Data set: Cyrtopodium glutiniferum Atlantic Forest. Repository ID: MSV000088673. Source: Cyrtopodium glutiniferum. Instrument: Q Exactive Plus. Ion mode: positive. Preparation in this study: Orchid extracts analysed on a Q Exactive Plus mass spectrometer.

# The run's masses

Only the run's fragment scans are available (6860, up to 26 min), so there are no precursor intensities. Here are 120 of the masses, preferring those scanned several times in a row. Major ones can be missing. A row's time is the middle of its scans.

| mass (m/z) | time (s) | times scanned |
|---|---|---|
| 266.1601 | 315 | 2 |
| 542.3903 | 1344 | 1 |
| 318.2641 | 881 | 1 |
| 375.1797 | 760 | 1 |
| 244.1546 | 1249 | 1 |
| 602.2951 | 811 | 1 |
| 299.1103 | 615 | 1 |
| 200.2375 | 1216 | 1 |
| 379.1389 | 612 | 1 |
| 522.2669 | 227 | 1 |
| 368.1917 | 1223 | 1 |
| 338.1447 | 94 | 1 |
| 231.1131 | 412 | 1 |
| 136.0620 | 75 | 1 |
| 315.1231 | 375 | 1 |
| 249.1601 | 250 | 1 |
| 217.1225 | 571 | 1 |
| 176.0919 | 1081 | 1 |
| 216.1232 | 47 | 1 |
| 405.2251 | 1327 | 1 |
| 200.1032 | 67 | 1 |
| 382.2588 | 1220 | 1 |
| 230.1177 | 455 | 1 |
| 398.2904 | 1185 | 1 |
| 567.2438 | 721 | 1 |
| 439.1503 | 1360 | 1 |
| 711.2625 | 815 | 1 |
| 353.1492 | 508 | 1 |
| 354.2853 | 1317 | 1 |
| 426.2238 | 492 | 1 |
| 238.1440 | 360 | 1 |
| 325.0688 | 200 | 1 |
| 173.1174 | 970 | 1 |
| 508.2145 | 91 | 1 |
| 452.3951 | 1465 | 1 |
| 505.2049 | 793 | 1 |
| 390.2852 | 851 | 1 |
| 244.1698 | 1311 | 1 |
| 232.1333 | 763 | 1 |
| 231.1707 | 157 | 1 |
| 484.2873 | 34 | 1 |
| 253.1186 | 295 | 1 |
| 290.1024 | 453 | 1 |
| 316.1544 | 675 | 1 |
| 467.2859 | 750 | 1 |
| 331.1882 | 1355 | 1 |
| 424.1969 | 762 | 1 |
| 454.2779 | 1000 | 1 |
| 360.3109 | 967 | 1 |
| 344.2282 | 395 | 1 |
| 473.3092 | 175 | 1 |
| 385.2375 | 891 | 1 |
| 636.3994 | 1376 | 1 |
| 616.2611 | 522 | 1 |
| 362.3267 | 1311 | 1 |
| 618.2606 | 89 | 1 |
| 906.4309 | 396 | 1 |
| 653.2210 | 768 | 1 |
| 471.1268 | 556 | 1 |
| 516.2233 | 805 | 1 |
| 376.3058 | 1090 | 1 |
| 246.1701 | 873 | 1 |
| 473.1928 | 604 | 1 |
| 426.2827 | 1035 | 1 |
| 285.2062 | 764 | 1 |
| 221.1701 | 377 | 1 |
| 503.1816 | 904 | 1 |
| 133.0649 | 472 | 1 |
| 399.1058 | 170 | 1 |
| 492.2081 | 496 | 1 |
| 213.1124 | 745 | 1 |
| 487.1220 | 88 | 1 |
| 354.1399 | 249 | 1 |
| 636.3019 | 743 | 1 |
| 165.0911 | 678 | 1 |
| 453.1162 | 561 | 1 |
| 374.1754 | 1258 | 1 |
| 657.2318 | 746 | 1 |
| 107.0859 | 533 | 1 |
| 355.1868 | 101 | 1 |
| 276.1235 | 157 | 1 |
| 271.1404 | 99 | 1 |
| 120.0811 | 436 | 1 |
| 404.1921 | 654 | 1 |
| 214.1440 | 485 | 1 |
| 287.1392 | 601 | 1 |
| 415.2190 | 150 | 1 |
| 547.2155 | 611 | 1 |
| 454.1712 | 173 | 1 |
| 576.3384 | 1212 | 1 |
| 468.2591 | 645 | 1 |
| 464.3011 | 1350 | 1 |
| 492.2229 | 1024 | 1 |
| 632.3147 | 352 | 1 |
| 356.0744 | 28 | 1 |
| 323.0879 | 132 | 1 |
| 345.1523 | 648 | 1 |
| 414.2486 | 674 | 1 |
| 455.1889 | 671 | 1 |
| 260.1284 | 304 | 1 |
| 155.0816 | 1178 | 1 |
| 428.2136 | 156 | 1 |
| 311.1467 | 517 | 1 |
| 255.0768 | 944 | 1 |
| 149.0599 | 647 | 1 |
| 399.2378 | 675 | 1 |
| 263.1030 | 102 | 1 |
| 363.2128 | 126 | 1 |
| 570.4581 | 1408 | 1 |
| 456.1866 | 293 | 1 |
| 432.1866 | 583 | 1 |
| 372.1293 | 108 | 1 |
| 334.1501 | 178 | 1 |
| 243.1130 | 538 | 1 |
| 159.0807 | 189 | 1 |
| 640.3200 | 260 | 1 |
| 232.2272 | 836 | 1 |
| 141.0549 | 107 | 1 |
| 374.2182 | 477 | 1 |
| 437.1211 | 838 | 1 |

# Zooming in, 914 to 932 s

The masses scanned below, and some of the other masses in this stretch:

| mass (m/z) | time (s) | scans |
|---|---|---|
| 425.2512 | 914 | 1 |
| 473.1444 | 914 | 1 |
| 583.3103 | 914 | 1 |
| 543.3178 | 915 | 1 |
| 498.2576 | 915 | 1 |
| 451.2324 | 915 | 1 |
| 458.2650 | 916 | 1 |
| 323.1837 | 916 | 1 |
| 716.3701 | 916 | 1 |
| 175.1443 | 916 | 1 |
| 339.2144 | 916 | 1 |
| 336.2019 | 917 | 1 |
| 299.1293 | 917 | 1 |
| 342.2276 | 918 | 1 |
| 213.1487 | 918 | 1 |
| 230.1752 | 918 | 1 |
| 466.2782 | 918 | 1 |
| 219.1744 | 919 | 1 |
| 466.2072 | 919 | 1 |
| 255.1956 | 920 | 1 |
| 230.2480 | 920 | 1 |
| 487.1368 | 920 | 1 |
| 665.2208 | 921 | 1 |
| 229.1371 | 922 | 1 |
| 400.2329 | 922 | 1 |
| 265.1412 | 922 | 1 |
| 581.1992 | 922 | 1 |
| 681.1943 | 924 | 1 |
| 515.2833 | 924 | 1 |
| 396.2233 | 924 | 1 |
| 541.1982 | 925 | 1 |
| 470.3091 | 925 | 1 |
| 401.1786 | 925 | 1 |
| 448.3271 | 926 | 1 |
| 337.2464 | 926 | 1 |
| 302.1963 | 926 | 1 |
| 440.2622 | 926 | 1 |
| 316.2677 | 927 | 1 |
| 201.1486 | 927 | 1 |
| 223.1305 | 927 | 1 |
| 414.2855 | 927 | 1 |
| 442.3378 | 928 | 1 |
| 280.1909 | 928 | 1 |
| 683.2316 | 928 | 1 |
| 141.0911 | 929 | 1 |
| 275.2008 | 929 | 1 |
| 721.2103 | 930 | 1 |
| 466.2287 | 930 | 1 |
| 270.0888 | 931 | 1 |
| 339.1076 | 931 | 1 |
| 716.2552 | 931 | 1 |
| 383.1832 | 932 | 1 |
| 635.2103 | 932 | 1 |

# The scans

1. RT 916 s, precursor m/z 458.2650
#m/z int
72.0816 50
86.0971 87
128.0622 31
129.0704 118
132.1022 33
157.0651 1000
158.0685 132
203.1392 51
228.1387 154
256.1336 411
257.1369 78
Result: Likely formula C25H35N3O5 ([M+H]+, ion C25H36N3O5+). Confidence 0.78.
Fragment ions:
  72.0816: C4H10N+
  86.0971: C5H12N+
  129.0704: C10H9+
  157.0651: C11H9O+
  203.1392: C9H19N2O3+
  228.1387: C15H18NO+
  256.1336: C16H18NO2+

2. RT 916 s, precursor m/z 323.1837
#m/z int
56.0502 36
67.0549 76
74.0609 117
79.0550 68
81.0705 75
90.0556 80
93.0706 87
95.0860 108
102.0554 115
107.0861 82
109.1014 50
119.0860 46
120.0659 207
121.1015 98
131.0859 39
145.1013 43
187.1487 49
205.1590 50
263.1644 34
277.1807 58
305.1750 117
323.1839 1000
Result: Ion formula probably C16H28NaO5+. Another ion of the same compound would help confirm this. Confidence 0.86.
Fragment ions:
  67.0549: C5H7+
  79.0550: C6H7+
  81.0705: C6H9+
  93.0706: C7H9+
  95.0860: C7H11+
  107.0861: C8H11+
  109.1014: C8H13+
  119.0860: C9H11+
  121.1015: C9H13+
  131.0859: C10H11+
  145.1013: C11H13+
  187.1487: C14H19+
  205.1590: C14H21O+
  263.1644: C16H23O3+
  323.1839: C16H28NaO5+ precursor

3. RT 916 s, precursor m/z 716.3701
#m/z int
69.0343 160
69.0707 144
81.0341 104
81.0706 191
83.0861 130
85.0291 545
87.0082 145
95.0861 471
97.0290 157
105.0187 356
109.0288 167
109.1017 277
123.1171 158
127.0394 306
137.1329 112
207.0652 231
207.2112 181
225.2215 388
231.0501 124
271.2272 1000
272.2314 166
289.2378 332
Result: Likely formula C31H54O17 ([M+NH4]+, ion C31H58NO17+). Confidence 0.93.
Fragment ions:
  69.0343: C4H5O+
  69.0707: C5H9+
  81.0341: C5H5O+
  81.0706: C6H9+
  83.0861: C6H11+
  85.0291: C4H5O2+
  87.0082: C3H3O3+
  95.0861: C7H11+
  97.0290: C5H5O2+
  105.0187: C3H5O4+
  109.0288: C6H5O2+
  109.1017: C8H13+
  123.1171: C9H15+
  127.0394: C6H7O3+
  137.1329: C10H17+
  207.0652: C11H11O4+
  207.2112: C15H27+
  225.2215: C15H29O+
  231.0501: C9H11O7+
  271.2272: C16H31O3+
  289.2378: C16H33O4+

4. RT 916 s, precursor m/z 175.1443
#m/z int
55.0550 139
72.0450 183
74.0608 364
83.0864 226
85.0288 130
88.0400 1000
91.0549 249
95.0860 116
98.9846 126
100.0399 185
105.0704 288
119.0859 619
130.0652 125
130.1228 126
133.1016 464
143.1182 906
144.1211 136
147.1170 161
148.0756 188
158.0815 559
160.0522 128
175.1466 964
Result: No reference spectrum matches. No confident formula. Mass differences fit CH4O to 143.1182, CH3NO to 130.1228. By mass alone: 143.1182 C7H15N2O+, 130.1228 C7H16NO+, 95.0860 C7H11+, 88.0400 C3H6NO2+, 74.0608 C3H8NO+, 72.0450 C3H6NO+.

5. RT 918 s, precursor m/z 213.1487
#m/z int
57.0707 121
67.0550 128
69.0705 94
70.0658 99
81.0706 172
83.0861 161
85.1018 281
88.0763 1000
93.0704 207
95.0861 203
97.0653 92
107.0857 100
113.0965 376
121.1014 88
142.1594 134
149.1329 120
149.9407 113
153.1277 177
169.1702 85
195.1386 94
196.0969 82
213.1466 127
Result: Composition C12H21O3+; not identified further. Confidence 0.99.
Fragment ions:
  57.0707: C4H9+
  67.0550: C5H7+
  69.0705: C5H9+
  81.0706: C6H9+
  83.0861: C6H11+
  85.1018: C6H13+
  93.0704: C7H9+
  95.0861: C7H11+
  97.0653: C6H9O+
  107.0857: C8H11+
  113.0965: C7H13O+
  121.1014: C9H13+ (loss of C3H8O3)
  149.1329: C11H17+ (loss of CH2O2 + H2O)
  153.1277: C10H17O+ (loss of C2H4O2)
  195.1386: C12H19O2+ (loss of H2O)

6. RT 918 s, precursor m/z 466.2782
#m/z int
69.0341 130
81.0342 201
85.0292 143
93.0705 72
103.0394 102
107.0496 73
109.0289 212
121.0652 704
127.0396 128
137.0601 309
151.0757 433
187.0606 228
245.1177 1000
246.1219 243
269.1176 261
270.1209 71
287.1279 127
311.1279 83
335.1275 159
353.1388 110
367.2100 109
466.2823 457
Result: Composition C23H41NNaO7+; not identified further. Another ion of the same compound would help confirm this. Confidence 0.92.
Fragment ions:
  69.0341: C4H5O+
  81.0342: C5H5O+
  85.0292: C4H5O2+
  93.0705: C7H9+
  103.0394: C4H7O3+
  107.0496: C7H7O+
  109.0289: C6H5O2+
  121.0652: C8H9O+
  127.0396: C6H7O3+
  137.0601: C8H9O2+
  151.0757: C9H11O2+
  187.0606: C8H11O5+
  245.1177: C15H17O3+
  367.2100: C18H32NaO6+ (loss of C5H9NO)
  466.2823: C23H41NNaO7+ precursor

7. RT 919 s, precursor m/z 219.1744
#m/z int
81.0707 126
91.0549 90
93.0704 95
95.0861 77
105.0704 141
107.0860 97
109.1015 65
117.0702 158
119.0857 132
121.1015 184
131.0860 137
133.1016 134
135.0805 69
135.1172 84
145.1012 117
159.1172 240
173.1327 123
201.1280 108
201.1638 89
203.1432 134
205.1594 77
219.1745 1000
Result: Composition C15H23O+; not identified further. Confidence 1.00.
Fragment ions:
  81.0707: C6H9+
  91.0549: C7H7+
  93.0704: C7H9+
  95.0861: C7H11+
  105.0704: C8H9+
  107.0860: C8H11+
  109.1015: C8H13+
  117.0702: C9H9+
  119.0857: C9H11+
  121.1015: C9H13+ (loss of C6H10O)
  131.0860: C10H11+ (loss of C5H12O)
  133.1016: C10H13+ (loss of C5H10O)
  135.0805: C9H11O+ (loss of C6H12)
  135.1172: C10H15+ (loss of C5H8O)
  145.1012: C11H13+ (loss of C4H10O)
  159.1172: C12H15+ (loss of C3H8O)
  173.1327: C13H17+ (loss of C2H6O)
  201.1638: C15H21+ (loss of H2O)
  203.1432: C14H19O+ (loss of CH4)
  205.1594: C14H21O+ (loss of CH2)
  219.1745: C15H23O+ precursor

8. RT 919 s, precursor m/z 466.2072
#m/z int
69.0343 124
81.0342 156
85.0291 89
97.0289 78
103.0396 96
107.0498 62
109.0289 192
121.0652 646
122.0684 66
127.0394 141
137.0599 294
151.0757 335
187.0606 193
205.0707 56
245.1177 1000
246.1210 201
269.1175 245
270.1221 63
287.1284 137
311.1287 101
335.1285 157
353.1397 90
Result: Likely formula C23H28O9 ([M+NH4]+, ion C23H32NO9+). Confidence 1.00. Class: Stilbenes.
Chance of each structure for C23H28O9 [M+NH4]+:
  COc1cc(CCc2cccc(O)c2)cc(OC2OC(COC(C)=O)C(O)C(O)C2O)c1 (in silico): 13%
  not listed: 87%
Fragment ions:
  69.0343: C4H5O+
  81.0342: C5H5O+
  85.0291: C4H5O2+
  97.0289: C5H5O2+
  103.0396: C4H7O3+
  107.0498: C7H7O+
  109.0289: C6H5O2+
  121.0652: C8H9O+
  127.0394: C6H7O3+
  137.0599: C8H9O2+
  151.0757: C9H11O2+
  187.0606: C8H11O5+
  205.0707: C8H13O6+
  245.1177: C15H17O3+
  269.1175: C17H17O3+
  287.1284: C17H19O4+
  335.1285: C21H19O4+
  353.1397: C21H21O5+

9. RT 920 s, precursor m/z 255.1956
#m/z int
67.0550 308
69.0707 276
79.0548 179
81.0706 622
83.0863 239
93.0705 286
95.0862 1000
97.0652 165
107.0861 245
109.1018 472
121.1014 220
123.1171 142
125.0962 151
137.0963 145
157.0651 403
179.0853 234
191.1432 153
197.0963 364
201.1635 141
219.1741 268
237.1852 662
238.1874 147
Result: Composition C15H27O3+; not identified further. Confidence 1.00.
Fragment ions:
  67.0550: C5H7+
  69.0707: C5H9+
  79.0548: C6H7+
  81.0706: C6H9+
  83.0863: C6H11+
  93.0705: C7H9+
  95.0862: C7H11+
  97.0652: C6H9O+
  107.0861: C8H11+
  109.1018: C8H13+
  121.1014: C9H13+
  123.1171: C9H15+
  125.0962: C8H13O+
  137.0963: C9H13O+
  191.1432: C13H19O+
  237.1852: C15H25O2+ (loss of H2O)

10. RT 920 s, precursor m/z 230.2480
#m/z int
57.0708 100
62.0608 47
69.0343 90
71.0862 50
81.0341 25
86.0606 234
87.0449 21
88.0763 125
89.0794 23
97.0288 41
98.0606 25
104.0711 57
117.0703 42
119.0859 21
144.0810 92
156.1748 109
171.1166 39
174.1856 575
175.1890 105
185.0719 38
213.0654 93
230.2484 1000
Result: Likely formula C14H31NO ([M+H]+, ion C14H32NO+). Confidence 0.94.
Fragment ions:
  57.0708: C4H9+
  62.0608: C2H8NO+
  71.0862: C5H11+
  88.0763: C4H10NO+
  156.1748: C10H22N+ (loss of C4H10O)
  174.1856: C10H24NO+ (loss of C4H8)
  230.2484: C14H32NO+ precursor

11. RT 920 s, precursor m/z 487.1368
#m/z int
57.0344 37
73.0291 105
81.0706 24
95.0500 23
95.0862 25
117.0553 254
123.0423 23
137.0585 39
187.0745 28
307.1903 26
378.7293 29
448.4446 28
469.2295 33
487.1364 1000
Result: Comes out with scan 8, and the two masses fit one molecule, C23H28O9, as [M+NH4]+ there and [M+K]+ here. So this ion is probably C23H28KO9+.
Fragment ions:
  57.0344: C3H5O+
  73.0291: C3H5O2+
  81.0706: C6H9+
  95.0500: C6H7O+
  95.0862: C7H11+
  117.0553: C5H9O3+
  187.0745: C7H16KO3+
  487.1364: C23H28KO9+ precursor

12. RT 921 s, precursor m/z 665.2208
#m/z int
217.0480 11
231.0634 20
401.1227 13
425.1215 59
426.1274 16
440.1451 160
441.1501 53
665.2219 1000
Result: Likely formula C33H38O13 ([M+Na]+, ion C33H38NaO13+). Confidence 0.99. Class: Furanoid lignans.
Chance of each structure for C33H38O13 [M+Na]+:
  HDPP-syringaresinol, COc1cc(C(=O)C(CO)Oc2c(OC)cc(C3OCC4C(c5cc(OC)c(O)c(OC)c5)OCC34)cc2OC)cc(OC)c1O (in silico): 23%
  not listed: 77%
Fragment ions:
  217.0480: C10H10NaO4+
  231.0634: C11H12NaO4+
  401.1227: C19H22NaO8+
  425.1215: C21H22NaO8+
  440.1451: C22H25NaO8+•
  665.2219: C33H38NaO13+ precursor

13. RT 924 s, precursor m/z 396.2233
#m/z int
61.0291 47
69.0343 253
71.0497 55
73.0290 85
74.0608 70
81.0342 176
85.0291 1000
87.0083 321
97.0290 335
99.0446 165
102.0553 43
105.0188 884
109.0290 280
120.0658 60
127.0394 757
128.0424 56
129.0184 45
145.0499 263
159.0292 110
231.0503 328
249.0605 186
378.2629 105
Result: Likely formula C17H30O9 ([M+NH4]+, ion C17H34NO9+). Confidence 0.98. Class: Fatty Acyls.
Chance of each structure for C17H30O9 [M+NH4]+:
  CCCCCCCCOC1OC(COC(=O)CC(=O)O)C(O)C(O)C1O (in silico): 17%
  not listed: 83%
Fragment ions:
  61.0291: C2H5O2+
  69.0343: C4H5O+
  71.0497: C4H7O+
  73.0290: C3H5O2+
  81.0342: C5H5O+
  85.0291: C4H5O2+
  87.0083: C3H3O3+
  97.0290: C5H5O2+
  99.0446: C5H7O2+
  105.0188: C3H5O4+
  109.0290: C6H5O2+
  127.0394: C6H7O3+
  129.0184: C5H5O4+
  145.0499: C6H9O4+
  159.0292: C6H7O5+

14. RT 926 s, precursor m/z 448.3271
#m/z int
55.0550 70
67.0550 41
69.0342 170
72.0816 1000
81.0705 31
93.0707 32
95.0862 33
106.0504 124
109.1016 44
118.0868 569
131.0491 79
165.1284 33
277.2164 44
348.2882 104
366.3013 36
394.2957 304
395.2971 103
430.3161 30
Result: Ion formula probably C23H46NO7+. Confidence 0.51.
Fragment ions:
  55.0550: C4H7+
  67.0550: C5H7+
  69.0342: C4H5O+
  72.0816: C4H10N+
  106.0504: C3H8NO3+
  109.1016: C8H13+
  118.0868: C5H12NO2+
  131.0491: C9H7O+
  394.2957: C23H40NO4+ (loss of 3 H2O)

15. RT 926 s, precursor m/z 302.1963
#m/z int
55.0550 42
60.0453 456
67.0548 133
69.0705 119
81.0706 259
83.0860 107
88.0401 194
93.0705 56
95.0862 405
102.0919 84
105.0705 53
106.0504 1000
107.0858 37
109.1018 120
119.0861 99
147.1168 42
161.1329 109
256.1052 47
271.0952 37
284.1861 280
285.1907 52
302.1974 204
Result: Likely formula C15H27NO5 ([M+H]+, ion C15H28NO5+). Confidence 0.96.
Fragment ions:
  55.0550: C4H7+
  60.0453: C2H6NO+
  67.0548: C5H7+
  69.0705: C5H9+
  81.0706: C6H9+
  83.0860: C6H11+
  88.0401: C3H6NO2+
  93.0705: C7H9+
  95.0862: C7H11+
  102.0919: C5H12NO+
  105.0705: C8H9+
  106.0504: C3H8NO3+
  109.1018: C8H13+
  119.0861: C9H11+
  147.1168: C11H15+
  161.1329: C12H17+
  284.1861: C15H26NO4+ (loss of H2O)
  302.1974: C15H28NO5+ precursor

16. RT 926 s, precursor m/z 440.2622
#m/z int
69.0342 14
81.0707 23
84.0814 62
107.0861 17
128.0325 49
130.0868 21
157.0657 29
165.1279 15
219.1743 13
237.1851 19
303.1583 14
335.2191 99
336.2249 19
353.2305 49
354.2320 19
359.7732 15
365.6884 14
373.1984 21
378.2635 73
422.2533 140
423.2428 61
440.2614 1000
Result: Likely formula C21H39NO7 ([M+Na]+, ion C21H39NNaO7+). Confidence 0.94.
Fragment ions:
  69.0342: C4H5O+
  81.0707: C6H9+
  84.0814: C5H10N+
  107.0861: C8H11+
  128.0325: C3H7NNaO3+
  130.0868: C6H12NO2+
  157.0657: C11H9O+
  165.1279: C11H17O+
  219.1743: C15H23O+
  237.1851: C15H25O2+
  353.2305: C18H34NaO5+ (loss of C3H5NO2)
  378.2635: C20H37NNaO4+ (loss of CH2O3)
  422.2533: C21H37NNaO6+ (loss of H2O)
  440.2614: C21H39NNaO7+ precursor

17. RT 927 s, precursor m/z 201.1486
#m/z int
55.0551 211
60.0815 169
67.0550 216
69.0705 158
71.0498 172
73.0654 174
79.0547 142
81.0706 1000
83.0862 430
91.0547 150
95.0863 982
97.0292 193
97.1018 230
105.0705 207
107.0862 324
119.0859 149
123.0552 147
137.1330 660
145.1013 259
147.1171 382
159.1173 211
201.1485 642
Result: Likely formula C11H20O3 ([M+H]+, ion C11H21O3+). Confidence 0.97.
Fragment ions:
  55.0551: C4H7+
  67.0550: C5H7+
  69.0705: C5H9+
  71.0498: C4H7O+
  73.0654: C4H9O+
  79.0547: C6H7+
  81.0706: C6H9+
  83.0862: C6H11+
  91.0547: C7H7+
  95.0863: C7H11+
  97.0292: C5H5O2+
  97.1018: C7H13+
  105.0705: C8H9+
  107.0862: C8H11+
  119.0859: C9H11+
  137.1330: C10H17+ (loss of CH2O2 + H2O)
  147.1171: C11H15+ (loss of 3 H2O)
  201.1485: C11H21O3+ precursor

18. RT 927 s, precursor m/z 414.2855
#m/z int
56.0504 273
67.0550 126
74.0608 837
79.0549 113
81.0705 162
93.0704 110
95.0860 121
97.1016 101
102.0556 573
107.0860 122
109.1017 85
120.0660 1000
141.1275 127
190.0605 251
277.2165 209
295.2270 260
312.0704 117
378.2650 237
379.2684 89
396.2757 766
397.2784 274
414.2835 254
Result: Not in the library, but it fragments like FA 16:1 amide of homoserine offset by +58.0055 = +C2H2O2. (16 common, 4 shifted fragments) Likely C22H39NO6, observed as [M+H]+. The link is tentative.
Fragment ions:
  56.0504: C3H6N+
  67.0550: C5H7+
  74.0608: C3H8NO+
  79.0549: C6H7+
  81.0705: C6H9+
  93.0704: C7H9+
  95.0860: C7H11+
  97.1016: C7H13+
  102.0556: C4H8NO2+
  107.0860: C8H11+
  109.1017: C8H13+
  120.0660: C4H10NO3+
  277.2165: C18H29O2+
  378.2650: C22H36NO4+ (loss of 2 H2O)
  396.2757: C22H38NO5+ (loss of H2O)
  414.2835: C22H40NO6+ precursor

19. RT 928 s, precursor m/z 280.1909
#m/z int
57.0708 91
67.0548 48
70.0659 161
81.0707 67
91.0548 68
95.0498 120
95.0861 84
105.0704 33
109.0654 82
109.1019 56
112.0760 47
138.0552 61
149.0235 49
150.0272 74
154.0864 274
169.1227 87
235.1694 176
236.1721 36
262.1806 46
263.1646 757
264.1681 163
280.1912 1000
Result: Composition C16H26NO3+; not identified further. Confidence 0.99.
Fragment ions:
  57.0708: C4H9+
  67.0548: C5H7+
  70.0659: C4H8N+
  81.0707: C6H9+
  91.0548: C7H7+
  95.0498: C6H7O+
  95.0861: C7H11+
  105.0704: C8H9+
  109.0654: C7H9O+
  109.1019: C8H13+
  112.0760: C6H10NO+
  138.0552: C7H8NO2+
  149.0235: C8H5O3+
  154.0864: C8H12NO2+
  169.1227: C10H17O2+
  235.1694: C15H23O2+ (loss of CH3NO)
  262.1806: C16H24NO2+ (loss of H2O)
  263.1646: C16H23O3+ (loss of NH3)
  280.1912: C16H26NO3+ precursor

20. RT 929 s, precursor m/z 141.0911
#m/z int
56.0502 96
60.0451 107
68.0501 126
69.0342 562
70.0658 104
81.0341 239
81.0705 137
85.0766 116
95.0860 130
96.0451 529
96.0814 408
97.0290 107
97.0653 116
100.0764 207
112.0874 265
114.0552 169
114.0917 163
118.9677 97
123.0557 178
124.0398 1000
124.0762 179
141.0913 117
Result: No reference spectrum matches. No confident formula. Mass differences fit CH2O2 to 95.0860, C2H4O2 to 81.0705. By mass alone: 112.0874 C5H10N3+, 100.0764 C5H10NO+, 97.0653 C6H9O+, 97.0290 C5H5O2+, 96.0814 C6H10N+, 96.0451 C5H6NO+, 95.0860 C7H11+, 85.0766 C4H9N2+, 81.0705 C6H9+, 81.0341 C5H5O+, 70.0658 C4H8N+, 69.0342 C4H5O+, 68.0501 C4H6N+.

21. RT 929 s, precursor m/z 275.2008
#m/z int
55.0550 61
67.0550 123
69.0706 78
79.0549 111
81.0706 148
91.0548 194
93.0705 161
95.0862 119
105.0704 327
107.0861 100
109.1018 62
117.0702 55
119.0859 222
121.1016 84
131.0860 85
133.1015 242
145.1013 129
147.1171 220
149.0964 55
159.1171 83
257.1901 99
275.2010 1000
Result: Composition C18H27O2+; not identified further. Confidence 1.00. Class: Fatty Acyls.
Fragment ions:
  55.0550: C4H7+
  67.0550: C5H7+
  69.0706: C5H9+
  79.0549: C6H7+
  81.0706: C6H9+
  91.0548: C7H7+
  93.0705: C7H9+
  95.0862: C7H11+
  105.0704: C8H9+
  107.0861: C8H11+
  109.1018: C8H13+
  117.0702: C9H9+
  119.0859: C9H11+
  121.1016: C9H13+
  131.0860: C10H11+
  133.1015: C10H13+
  145.1013: C11H13+
  147.1171: C11H15+
  149.0964: C10H13O+
  159.1171: C12H15+
  275.2010: C18H27O2+ precursor

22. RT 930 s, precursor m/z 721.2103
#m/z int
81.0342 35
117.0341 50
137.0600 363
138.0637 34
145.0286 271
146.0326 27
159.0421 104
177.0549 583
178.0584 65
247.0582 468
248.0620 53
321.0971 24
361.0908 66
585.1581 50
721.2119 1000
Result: Likely formula C35H38O15 ([M+Na]+, ion C35H38NaO15+). Another ion of the same compound would help confirm this. Confidence 0.91.
Fragment ions:
  81.0342: C5H5O+
  117.0341: C8H5O+
  137.0600: C8H9O2+
  145.0286: C9H5O2+
  159.0421: C8H8NaO2+
  177.0549: C10H9O3+
  247.0582: C11H12NaO5+
  361.0908: C16H18NaO8+
  721.2119: C35H38NaO15+ precursor

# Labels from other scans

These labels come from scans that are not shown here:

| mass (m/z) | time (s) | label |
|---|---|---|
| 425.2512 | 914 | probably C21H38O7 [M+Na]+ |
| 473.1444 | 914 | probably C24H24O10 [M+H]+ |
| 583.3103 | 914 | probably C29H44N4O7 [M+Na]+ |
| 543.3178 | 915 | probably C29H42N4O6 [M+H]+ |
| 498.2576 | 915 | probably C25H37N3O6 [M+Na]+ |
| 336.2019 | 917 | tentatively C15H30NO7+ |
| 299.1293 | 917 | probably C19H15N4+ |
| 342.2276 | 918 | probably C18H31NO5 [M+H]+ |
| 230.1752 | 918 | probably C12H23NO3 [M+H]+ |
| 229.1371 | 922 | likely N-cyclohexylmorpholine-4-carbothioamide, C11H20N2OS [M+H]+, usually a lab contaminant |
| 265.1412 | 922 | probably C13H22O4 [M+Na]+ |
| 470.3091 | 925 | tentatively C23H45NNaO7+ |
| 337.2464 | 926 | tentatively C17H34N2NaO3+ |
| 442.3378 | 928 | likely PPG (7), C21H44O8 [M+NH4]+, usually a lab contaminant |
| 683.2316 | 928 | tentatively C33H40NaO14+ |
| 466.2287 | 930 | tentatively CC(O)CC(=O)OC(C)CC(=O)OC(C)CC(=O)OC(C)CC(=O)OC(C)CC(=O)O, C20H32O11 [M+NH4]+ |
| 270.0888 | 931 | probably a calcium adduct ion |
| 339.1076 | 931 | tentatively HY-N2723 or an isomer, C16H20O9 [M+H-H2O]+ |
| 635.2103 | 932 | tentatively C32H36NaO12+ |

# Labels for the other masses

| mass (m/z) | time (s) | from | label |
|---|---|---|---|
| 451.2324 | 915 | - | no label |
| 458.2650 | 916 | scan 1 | probably C25H35N3O5 [M+H]+ |
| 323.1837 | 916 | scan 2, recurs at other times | tentatively C16H28NaO5+ (perhaps background, or a peak's tail) |
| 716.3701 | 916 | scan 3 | probably C31H54O17 [M+NH4]+ |
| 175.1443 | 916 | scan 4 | no label |
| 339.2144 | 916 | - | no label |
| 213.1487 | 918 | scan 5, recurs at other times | C12H21O3+ (perhaps background, or a peak's tail) |
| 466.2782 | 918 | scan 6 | probably C23H41NNaO7+ |
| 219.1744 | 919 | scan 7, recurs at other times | C15H23O+ (perhaps background, or a peak's tail) |
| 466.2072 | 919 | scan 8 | probably C23H28O9 [M+NH4]+ |
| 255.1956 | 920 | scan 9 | C15H27O3+ |
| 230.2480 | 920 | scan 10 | probably C14H31NO [M+H]+ |
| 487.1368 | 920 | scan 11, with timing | probably [M+K]+ of the molecule that gives 466.2072 (C23H28O9) |
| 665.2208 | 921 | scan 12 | probably C33H38O13 [M+Na]+ |
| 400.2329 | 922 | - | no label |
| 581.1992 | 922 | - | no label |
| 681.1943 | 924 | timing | probably [M+K]+ of the molecule that gives 665.2208 (C33H38O13) |
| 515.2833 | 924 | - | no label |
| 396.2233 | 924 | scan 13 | probably C17H30O9 [M+NH4]+ |
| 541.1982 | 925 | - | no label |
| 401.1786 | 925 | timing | probably [M+Na]+ of the molecule that gives 396.2233 (C17H30O9) |
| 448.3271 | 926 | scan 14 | tentatively C23H46NO7+ |
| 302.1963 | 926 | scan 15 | probably C15H27NO5 [M+H]+ |
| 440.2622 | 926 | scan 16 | probably C21H39NO7 [M+Na]+ |
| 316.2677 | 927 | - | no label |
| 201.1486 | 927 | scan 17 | probably C11H20O3 [M+H]+ |
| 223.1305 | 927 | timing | probably [M+Na]+ of the molecule that gives 201.1486 (C11H20O3) |
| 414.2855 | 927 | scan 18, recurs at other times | probably C22H39NO6 [M+H]+ (perhaps background, or a peak's tail) |
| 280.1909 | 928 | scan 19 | C16H26NO3+ |
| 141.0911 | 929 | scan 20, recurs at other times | no label (perhaps background, or a peak's tail) |
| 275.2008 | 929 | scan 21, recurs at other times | C18H27O2+ (perhaps background, or a peak's tail) |
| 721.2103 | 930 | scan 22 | probably C35H38O15 [M+Na]+ |
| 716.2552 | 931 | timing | probably [M+NH4]+ of the molecule that gives 721.2103 (C35H38O15) |
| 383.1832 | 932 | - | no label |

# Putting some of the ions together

- At 919 s, 2 masses probably come from one molecule, C23H28O9: 466.2072 [M+NH4]+ and 487.1368 [M+K]+.
- At 921 s, 2 masses probably come from one molecule, C33H38O13: 665.2208 [M+Na]+ and 681.1943 [M+K]+.
- At 924 s, 2 masses probably come from one molecule, C17H30O9: 396.2233 [M+NH4]+ and 401.1786 [M+Na]+.
- At 927 s, 2 masses probably come from one molecule, C11H20O3: 201.1486 [M+H]+ and 223.1305 [M+Na]+.
- At 930 s, 2 masses probably come from one molecule, C35H38O15: 721.2103 [M+Na]+ and 716.2552 [M+NH4]+.